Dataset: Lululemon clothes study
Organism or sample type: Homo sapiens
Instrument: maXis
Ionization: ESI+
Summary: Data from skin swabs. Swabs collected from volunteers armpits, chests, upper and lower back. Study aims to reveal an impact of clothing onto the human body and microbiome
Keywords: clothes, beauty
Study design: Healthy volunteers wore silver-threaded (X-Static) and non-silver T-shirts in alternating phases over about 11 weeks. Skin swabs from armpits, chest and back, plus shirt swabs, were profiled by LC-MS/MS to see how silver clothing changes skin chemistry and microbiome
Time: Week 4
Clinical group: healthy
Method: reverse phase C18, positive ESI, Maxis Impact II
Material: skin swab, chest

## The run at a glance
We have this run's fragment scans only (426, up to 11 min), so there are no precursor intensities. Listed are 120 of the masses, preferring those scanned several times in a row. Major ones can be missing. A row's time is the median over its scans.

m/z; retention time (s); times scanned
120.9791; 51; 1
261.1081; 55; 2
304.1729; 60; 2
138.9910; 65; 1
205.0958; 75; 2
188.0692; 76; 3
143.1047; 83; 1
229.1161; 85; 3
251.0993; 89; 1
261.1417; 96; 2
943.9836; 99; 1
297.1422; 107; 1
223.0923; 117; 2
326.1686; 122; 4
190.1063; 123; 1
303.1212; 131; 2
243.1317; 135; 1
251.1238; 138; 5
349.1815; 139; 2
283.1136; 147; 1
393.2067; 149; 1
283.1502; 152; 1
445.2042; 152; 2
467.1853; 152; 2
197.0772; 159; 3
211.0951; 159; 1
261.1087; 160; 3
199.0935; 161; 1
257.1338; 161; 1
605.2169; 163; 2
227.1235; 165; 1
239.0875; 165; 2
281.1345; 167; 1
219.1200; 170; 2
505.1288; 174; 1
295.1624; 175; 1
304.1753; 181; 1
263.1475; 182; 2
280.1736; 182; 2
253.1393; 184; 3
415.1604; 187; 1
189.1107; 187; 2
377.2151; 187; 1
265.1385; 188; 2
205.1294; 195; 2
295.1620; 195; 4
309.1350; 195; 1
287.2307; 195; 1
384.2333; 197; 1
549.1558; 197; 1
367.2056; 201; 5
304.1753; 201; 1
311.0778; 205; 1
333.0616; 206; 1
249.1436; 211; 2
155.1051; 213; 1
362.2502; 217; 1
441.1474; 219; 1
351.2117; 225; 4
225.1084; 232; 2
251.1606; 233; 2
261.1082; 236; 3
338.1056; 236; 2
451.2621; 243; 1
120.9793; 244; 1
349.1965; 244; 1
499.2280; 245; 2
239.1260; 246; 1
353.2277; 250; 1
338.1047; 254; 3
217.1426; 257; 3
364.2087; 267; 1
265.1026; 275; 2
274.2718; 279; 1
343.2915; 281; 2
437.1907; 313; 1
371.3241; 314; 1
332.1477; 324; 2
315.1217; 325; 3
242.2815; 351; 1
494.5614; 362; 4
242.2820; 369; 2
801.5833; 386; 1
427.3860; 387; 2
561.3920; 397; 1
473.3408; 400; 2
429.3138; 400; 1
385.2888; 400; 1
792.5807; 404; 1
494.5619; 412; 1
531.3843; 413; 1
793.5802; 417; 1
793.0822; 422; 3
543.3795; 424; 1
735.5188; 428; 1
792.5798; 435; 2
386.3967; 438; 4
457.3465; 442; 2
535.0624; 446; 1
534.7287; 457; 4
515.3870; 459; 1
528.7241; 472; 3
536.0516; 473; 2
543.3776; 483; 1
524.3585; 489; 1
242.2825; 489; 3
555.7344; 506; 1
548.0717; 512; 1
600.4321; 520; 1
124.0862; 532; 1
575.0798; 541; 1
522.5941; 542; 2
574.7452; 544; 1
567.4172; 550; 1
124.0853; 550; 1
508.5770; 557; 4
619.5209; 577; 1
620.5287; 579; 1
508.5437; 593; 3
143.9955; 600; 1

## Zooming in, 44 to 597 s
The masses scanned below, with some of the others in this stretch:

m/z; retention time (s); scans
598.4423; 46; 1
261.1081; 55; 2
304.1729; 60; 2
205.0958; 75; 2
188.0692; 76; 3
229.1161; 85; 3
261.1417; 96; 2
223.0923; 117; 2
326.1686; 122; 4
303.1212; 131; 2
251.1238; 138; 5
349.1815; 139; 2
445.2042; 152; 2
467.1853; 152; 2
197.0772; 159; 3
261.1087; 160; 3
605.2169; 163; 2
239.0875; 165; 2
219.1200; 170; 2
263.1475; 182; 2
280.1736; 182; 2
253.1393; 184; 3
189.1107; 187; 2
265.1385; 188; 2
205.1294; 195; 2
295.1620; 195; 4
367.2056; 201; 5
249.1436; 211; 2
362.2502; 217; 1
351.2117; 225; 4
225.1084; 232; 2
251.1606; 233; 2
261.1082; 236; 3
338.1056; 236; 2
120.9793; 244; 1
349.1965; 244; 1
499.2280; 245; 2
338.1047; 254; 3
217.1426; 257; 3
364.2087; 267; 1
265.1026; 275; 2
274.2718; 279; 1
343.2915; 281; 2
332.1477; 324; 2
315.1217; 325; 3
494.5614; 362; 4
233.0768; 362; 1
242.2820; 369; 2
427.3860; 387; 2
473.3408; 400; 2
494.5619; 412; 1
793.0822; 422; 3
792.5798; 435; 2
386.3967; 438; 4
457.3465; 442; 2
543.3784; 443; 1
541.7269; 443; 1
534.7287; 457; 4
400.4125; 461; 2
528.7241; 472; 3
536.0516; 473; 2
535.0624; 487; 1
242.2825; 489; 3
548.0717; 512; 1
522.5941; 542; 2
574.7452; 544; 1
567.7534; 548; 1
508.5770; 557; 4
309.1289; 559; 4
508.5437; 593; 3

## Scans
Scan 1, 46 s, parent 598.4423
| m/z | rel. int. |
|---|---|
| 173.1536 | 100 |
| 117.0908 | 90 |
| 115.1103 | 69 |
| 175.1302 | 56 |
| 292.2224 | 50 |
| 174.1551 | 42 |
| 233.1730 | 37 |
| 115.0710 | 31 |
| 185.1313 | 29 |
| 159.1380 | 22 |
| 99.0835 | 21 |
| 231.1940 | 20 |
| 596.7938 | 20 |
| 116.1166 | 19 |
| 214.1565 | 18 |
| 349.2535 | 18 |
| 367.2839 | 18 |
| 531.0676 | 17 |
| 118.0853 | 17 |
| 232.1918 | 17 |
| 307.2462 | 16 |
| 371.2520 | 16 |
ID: By mass alone: 118.0853 C5H12NO2+.

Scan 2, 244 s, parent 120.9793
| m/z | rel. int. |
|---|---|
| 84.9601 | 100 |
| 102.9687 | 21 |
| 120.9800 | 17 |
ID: Likely calcium adduct ion: CaCH5O4+. A better scan would help confirm this.

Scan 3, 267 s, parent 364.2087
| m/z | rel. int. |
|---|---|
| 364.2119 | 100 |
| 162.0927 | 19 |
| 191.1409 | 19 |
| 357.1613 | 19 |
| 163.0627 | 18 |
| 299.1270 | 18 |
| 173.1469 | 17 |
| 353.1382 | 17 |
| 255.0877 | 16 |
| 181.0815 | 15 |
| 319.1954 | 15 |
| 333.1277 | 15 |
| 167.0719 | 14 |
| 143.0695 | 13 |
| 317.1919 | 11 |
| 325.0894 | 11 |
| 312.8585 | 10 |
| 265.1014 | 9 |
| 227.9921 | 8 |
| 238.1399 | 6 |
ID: Ion formula probably C18H31NNaO5+. Another ion of the same compound would help confirm this.

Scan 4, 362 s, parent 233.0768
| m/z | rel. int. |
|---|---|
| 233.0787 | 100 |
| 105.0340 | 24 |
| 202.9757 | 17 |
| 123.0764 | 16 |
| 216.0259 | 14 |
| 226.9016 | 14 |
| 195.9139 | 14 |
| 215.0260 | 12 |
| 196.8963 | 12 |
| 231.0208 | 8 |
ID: Ion formula probably C11H14NaO4+. A better scan would help confirm this.

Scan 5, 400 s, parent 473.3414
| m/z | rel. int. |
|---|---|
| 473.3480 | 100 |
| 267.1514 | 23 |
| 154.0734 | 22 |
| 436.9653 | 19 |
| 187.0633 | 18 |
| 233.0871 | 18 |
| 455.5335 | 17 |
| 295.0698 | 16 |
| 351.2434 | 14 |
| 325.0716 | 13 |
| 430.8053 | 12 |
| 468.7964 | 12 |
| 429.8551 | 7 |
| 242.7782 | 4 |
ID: The ion is C24H50NaO7+. Another ion of the same compound would help confirm this. Much of the strong signal is not assigned to this ion.

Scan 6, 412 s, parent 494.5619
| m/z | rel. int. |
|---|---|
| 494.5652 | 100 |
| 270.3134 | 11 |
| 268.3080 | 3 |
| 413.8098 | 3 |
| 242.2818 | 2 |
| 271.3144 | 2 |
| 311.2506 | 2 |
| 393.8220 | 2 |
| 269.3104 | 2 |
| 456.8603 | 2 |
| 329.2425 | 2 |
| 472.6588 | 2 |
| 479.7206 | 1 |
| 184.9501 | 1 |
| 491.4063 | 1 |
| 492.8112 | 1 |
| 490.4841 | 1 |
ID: Ion formula probably C34H72N+. A better scan would help confirm this.

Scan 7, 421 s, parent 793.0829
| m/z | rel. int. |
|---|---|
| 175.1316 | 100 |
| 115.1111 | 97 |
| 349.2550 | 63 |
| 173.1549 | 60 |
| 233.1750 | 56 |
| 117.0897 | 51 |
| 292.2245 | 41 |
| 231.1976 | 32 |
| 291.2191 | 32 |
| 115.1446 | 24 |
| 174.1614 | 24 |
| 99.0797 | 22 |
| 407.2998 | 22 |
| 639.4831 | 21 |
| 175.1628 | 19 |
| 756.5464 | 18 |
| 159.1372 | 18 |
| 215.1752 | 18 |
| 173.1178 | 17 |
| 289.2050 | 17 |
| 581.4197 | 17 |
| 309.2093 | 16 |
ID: By mass alone: 174.1614 C8H20N3O+.

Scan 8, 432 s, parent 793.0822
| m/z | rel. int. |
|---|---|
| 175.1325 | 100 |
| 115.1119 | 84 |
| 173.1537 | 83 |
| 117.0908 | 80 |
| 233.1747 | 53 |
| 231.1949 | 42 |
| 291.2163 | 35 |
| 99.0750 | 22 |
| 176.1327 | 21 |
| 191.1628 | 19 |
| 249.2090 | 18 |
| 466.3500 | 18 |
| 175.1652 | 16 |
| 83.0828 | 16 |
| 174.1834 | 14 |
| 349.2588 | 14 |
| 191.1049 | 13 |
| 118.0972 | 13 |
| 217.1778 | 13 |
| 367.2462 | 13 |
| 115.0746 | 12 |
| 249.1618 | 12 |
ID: By mass alone: 174.1834 C10H24NO+, 118.0972 C4H12N3O+.

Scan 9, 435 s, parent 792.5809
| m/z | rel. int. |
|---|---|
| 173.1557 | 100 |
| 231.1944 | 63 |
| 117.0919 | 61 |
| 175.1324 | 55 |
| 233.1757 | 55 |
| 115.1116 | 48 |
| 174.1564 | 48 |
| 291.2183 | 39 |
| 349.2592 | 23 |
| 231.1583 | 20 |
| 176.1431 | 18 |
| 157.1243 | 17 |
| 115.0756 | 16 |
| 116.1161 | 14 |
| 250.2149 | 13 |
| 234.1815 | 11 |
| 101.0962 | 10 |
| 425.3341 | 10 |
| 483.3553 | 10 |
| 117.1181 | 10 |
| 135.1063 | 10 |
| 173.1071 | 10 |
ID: By mass alone: 173.1557 C10H21O2+.

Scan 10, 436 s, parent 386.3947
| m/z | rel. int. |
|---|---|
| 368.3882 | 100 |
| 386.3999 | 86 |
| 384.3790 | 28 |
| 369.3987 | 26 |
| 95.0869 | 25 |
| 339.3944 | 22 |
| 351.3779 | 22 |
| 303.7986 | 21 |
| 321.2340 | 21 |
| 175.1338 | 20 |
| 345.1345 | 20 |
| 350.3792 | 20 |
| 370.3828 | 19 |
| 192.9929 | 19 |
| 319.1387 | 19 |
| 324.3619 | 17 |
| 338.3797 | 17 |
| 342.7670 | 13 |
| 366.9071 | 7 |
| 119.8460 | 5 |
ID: Ion formula probably C24H52NO2+. A better scan would help confirm this.

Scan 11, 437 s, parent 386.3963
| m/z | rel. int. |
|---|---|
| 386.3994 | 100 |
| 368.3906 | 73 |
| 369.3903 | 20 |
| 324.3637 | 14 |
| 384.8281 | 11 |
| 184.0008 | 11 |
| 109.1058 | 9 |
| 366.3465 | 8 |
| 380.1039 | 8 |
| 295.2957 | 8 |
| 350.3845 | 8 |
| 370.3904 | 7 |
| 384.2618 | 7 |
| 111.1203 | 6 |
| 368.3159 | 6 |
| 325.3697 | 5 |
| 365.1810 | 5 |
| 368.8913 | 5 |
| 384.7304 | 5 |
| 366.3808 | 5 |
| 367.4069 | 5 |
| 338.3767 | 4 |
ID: Ion formula probably C24H52NO2+. A better scan would help confirm this.

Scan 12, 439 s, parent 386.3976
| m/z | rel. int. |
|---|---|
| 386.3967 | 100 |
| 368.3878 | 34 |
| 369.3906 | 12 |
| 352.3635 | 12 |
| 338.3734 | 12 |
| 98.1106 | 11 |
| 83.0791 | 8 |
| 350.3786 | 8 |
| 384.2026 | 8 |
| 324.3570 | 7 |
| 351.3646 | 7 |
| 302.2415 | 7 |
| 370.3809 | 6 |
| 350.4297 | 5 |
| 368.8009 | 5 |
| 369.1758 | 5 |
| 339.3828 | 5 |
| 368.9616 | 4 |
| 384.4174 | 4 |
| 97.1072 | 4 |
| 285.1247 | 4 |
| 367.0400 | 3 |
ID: Ion formula probably C24H52NO2+.

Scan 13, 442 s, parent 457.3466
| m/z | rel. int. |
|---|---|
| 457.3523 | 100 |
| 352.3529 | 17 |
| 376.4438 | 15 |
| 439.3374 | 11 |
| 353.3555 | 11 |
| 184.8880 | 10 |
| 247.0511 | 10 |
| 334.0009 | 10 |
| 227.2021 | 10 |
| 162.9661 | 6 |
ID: Ion formula probably C24H50NaO6+. Another ion of the same compound would help confirm this.

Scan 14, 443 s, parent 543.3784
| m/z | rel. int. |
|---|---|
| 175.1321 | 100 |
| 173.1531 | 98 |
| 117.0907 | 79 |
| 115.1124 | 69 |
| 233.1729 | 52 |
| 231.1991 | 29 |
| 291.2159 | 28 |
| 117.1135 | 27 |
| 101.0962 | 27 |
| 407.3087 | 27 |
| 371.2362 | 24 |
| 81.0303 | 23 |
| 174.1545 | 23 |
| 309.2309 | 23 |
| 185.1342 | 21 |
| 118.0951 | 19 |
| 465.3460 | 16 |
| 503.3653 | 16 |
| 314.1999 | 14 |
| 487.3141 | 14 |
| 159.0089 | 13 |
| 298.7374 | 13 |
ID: Candidate ion formulas, none certain: C32H51N2O5+, score 0.13. Neutral losses: C4H8 to 487.3141. By mass alone: 117.1135 C4H13N4+.

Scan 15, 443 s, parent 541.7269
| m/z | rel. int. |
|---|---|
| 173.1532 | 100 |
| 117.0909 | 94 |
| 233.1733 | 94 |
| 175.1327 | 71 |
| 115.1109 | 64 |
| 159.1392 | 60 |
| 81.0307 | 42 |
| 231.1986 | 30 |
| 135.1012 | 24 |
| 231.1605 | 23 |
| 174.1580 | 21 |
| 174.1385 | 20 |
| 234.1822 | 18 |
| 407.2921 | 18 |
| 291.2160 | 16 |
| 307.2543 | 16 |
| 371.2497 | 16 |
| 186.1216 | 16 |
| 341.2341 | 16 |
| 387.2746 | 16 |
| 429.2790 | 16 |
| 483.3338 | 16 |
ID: By mass alone: 135.1012 C6H15O3+.

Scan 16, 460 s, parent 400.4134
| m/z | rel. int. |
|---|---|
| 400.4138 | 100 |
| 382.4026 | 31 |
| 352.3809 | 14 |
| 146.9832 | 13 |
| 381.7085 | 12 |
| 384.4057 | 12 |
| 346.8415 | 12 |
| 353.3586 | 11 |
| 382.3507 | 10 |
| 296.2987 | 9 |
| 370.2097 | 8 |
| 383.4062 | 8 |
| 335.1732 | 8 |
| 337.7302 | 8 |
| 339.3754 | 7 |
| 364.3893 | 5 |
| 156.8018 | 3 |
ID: Ion formula probably C25H54NO2+. A better scan would help confirm this.

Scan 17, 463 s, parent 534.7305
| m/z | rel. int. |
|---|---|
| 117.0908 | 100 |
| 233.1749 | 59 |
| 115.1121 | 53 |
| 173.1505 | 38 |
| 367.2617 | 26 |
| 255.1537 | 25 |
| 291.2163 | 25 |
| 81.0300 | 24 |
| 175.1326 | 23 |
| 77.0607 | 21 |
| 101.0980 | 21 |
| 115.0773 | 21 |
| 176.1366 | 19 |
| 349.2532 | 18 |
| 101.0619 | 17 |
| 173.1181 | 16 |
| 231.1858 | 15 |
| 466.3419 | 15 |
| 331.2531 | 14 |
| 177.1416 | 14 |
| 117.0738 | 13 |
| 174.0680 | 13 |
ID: By mass alone: 115.0773 C6H11O2+, 101.0980 C6H13O+, 77.0607 C3H9O2+.

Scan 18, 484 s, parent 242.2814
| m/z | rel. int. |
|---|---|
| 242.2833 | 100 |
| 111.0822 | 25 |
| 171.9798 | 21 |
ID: Ion formula probably C16H36N+. A better scan would help confirm this.

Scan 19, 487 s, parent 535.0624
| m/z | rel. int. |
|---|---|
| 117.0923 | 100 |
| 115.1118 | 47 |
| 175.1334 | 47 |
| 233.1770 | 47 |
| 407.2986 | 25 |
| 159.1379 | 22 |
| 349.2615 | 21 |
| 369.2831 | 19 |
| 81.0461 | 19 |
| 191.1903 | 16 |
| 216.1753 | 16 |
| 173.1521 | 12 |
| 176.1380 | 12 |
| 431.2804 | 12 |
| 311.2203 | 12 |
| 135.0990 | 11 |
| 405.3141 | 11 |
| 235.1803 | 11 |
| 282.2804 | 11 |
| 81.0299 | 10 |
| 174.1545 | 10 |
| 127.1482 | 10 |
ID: By mass alone: 127.1482 C9H19+, 81.0461 C4H5N2+.

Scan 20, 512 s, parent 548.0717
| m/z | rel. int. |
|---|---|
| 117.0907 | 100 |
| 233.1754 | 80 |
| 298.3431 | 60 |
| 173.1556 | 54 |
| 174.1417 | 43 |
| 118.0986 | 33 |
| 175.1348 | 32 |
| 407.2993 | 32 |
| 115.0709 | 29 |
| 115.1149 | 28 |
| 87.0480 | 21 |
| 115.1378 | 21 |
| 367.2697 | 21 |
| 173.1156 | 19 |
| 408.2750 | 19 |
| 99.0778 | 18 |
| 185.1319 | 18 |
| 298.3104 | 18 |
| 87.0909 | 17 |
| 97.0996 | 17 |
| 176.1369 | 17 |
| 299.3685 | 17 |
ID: By mass alone: 173.1556 C10H21O2+, 118.0986 C4H12N3O+, 97.0996 C7H13+, 87.0909 C4H11N2+.

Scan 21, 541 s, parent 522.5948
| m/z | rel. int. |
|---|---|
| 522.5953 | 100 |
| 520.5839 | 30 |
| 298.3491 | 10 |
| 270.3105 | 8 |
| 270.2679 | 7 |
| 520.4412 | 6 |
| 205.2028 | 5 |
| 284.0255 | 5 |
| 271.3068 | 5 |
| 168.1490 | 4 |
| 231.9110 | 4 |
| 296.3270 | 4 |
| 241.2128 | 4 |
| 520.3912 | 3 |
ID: Ion formula probably C36H76N+.

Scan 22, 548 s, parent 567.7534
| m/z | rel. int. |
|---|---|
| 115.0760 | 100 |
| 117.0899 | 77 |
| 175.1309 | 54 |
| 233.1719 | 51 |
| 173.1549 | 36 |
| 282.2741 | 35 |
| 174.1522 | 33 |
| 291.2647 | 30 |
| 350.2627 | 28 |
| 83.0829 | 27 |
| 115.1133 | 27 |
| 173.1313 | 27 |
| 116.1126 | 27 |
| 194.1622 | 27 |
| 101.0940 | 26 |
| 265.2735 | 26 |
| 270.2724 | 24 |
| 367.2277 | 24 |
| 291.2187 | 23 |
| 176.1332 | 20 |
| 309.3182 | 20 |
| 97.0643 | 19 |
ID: By mass alone: 115.1133 C7H15O+.

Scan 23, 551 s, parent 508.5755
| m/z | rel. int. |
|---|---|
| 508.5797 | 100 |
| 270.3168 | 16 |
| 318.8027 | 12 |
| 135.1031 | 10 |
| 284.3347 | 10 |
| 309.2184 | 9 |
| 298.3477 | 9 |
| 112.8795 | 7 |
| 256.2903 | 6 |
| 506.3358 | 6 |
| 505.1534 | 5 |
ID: Ion formula probably C35H74N+. A better scan would help confirm this.

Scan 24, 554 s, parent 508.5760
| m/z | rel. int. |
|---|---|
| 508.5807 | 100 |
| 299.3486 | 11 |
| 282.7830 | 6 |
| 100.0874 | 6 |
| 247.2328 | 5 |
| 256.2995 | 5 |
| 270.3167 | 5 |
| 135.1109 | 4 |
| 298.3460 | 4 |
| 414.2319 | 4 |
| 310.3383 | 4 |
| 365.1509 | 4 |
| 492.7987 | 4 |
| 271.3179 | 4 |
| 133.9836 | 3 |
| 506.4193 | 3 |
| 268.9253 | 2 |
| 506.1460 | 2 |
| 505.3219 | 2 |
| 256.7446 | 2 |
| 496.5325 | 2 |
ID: Ion formula probably C35H74N+. A better scan would help confirm this.

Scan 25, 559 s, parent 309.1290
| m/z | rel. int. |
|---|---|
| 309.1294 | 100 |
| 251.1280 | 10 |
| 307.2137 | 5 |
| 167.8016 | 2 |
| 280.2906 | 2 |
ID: Ion C14H22NaO6+, likely [M+Na]+ of C14H22O6; structure open. Another ion of the same compound would help confirm this.

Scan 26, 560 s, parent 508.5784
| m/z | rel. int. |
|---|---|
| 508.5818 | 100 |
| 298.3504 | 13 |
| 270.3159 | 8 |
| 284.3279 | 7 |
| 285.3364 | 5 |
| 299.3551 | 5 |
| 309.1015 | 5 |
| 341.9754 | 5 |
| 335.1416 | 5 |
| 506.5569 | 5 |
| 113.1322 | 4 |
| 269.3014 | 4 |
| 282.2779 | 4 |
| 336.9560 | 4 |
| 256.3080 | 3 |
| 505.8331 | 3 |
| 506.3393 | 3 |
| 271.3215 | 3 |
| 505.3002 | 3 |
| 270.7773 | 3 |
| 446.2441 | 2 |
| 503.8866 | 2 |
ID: Ion formula probably C35H74N+. A better scan would help confirm this.

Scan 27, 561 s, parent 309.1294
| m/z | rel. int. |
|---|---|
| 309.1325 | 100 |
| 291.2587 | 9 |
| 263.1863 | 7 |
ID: The ion is C14H22NaO6+. Another ion of the same compound would help confirm this.

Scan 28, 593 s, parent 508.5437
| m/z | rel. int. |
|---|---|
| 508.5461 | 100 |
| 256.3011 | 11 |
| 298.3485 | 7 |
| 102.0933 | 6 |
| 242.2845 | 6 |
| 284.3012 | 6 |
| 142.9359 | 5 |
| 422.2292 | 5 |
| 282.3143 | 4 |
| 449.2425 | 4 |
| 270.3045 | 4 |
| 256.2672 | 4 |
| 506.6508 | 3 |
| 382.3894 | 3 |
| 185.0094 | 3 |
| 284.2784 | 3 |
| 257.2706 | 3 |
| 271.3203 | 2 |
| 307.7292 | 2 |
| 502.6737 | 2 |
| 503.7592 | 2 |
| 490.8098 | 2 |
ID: Ion formula probably C34H70NO+.

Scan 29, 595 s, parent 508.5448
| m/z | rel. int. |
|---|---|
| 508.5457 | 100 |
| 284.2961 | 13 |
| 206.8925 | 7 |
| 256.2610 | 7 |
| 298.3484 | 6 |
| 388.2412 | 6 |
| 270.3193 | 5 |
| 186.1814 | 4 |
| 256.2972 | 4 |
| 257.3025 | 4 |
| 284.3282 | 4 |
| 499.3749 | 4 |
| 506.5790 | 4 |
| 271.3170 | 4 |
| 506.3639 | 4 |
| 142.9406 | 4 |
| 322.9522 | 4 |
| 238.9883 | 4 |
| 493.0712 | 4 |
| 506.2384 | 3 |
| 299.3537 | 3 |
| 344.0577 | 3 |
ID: Ion formula probably C34H70NO+.

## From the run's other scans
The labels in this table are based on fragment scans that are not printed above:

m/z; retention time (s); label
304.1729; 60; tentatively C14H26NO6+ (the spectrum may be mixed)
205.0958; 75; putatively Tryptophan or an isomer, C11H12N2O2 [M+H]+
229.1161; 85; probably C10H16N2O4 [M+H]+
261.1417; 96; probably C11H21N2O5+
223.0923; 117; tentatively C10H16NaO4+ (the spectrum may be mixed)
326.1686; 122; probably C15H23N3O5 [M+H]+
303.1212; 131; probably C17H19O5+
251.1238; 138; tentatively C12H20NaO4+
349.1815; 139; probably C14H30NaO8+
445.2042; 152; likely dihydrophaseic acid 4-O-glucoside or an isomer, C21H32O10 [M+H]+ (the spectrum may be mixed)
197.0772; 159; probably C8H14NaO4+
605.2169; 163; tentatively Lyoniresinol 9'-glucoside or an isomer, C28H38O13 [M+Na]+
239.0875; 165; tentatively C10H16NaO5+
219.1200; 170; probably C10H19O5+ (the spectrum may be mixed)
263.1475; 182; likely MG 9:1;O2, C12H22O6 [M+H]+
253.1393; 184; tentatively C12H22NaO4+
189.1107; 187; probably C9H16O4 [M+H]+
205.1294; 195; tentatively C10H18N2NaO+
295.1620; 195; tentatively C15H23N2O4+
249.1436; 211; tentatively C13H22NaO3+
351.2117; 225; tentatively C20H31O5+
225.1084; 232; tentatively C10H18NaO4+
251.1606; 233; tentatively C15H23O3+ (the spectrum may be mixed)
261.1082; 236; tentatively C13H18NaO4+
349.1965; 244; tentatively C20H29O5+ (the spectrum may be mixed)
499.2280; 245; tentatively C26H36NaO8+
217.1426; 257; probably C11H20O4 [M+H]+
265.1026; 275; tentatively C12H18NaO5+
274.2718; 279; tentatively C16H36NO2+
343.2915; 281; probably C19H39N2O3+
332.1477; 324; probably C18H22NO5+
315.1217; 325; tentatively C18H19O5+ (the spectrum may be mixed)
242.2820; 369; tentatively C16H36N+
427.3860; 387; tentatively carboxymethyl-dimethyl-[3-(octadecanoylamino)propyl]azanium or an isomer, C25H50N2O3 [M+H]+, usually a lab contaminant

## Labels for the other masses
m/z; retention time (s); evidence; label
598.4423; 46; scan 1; no label
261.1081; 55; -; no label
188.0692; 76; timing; probably [M+H-NH3]+ of the molecule that gives 205.0958 (putatively Tryptophan or an isomer)
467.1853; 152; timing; probably [M+Na]+ of the molecule that gives 445.2042 (likely dihydrophaseic acid 4-O-glucoside or an isomer)
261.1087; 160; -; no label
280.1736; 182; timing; probably [M+NH4]+ of the molecule that gives 263.1475 (likely MG 9:1;O2)
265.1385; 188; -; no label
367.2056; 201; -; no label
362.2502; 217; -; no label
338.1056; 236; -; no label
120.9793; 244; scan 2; probably a calcium adduct ion
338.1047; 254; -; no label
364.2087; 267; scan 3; tentatively C18H31NNaO5+
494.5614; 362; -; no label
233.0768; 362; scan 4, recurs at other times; tentatively C11H14NaO4+ (perhaps background, or a peak's tail)
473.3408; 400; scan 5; probably C24H50NaO7+ (the spectrum may be mixed)
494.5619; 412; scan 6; tentatively C34H72N+
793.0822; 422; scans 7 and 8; no label
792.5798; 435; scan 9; no label
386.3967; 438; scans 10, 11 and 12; tentatively C24H52NO2+
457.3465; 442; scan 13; tentatively C24H50NaO6+
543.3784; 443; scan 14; no label
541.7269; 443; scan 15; no label
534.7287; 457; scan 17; no label
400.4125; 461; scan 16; tentatively C25H54NO2+
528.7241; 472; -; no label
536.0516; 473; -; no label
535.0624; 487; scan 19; no label
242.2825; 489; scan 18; tentatively C16H36N+
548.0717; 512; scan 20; no label
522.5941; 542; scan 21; tentatively C36H76N+
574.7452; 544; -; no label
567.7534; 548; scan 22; no label
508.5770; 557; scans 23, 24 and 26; tentatively C35H74N+
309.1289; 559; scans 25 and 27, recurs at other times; probably C14H22O6 [M+Na]+ (perhaps background, or a peak's tail)
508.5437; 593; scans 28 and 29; tentatively C34H70NO+

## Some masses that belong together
- At 75 s, 2 masses probably come from one molecule, putatively Tryptophan or an isomer (C11H12N2O2): 205.0958 [M+H]+ and 188.0692 [M+H-NH3]+.
- At 152 s, 2 masses probably come from one molecule, likely dihydrophaseic acid 4-O-glucoside or an isomer (C21H32O10): 445.2042 [M+H]+ and 467.1853 [M+Na]+.
- At 182 s, 2 masses probably come from one molecule, likely MG 9:1;O2 (C12H22O6): 263.1475 [M+H]+ and 280.1736 [M+NH4]+.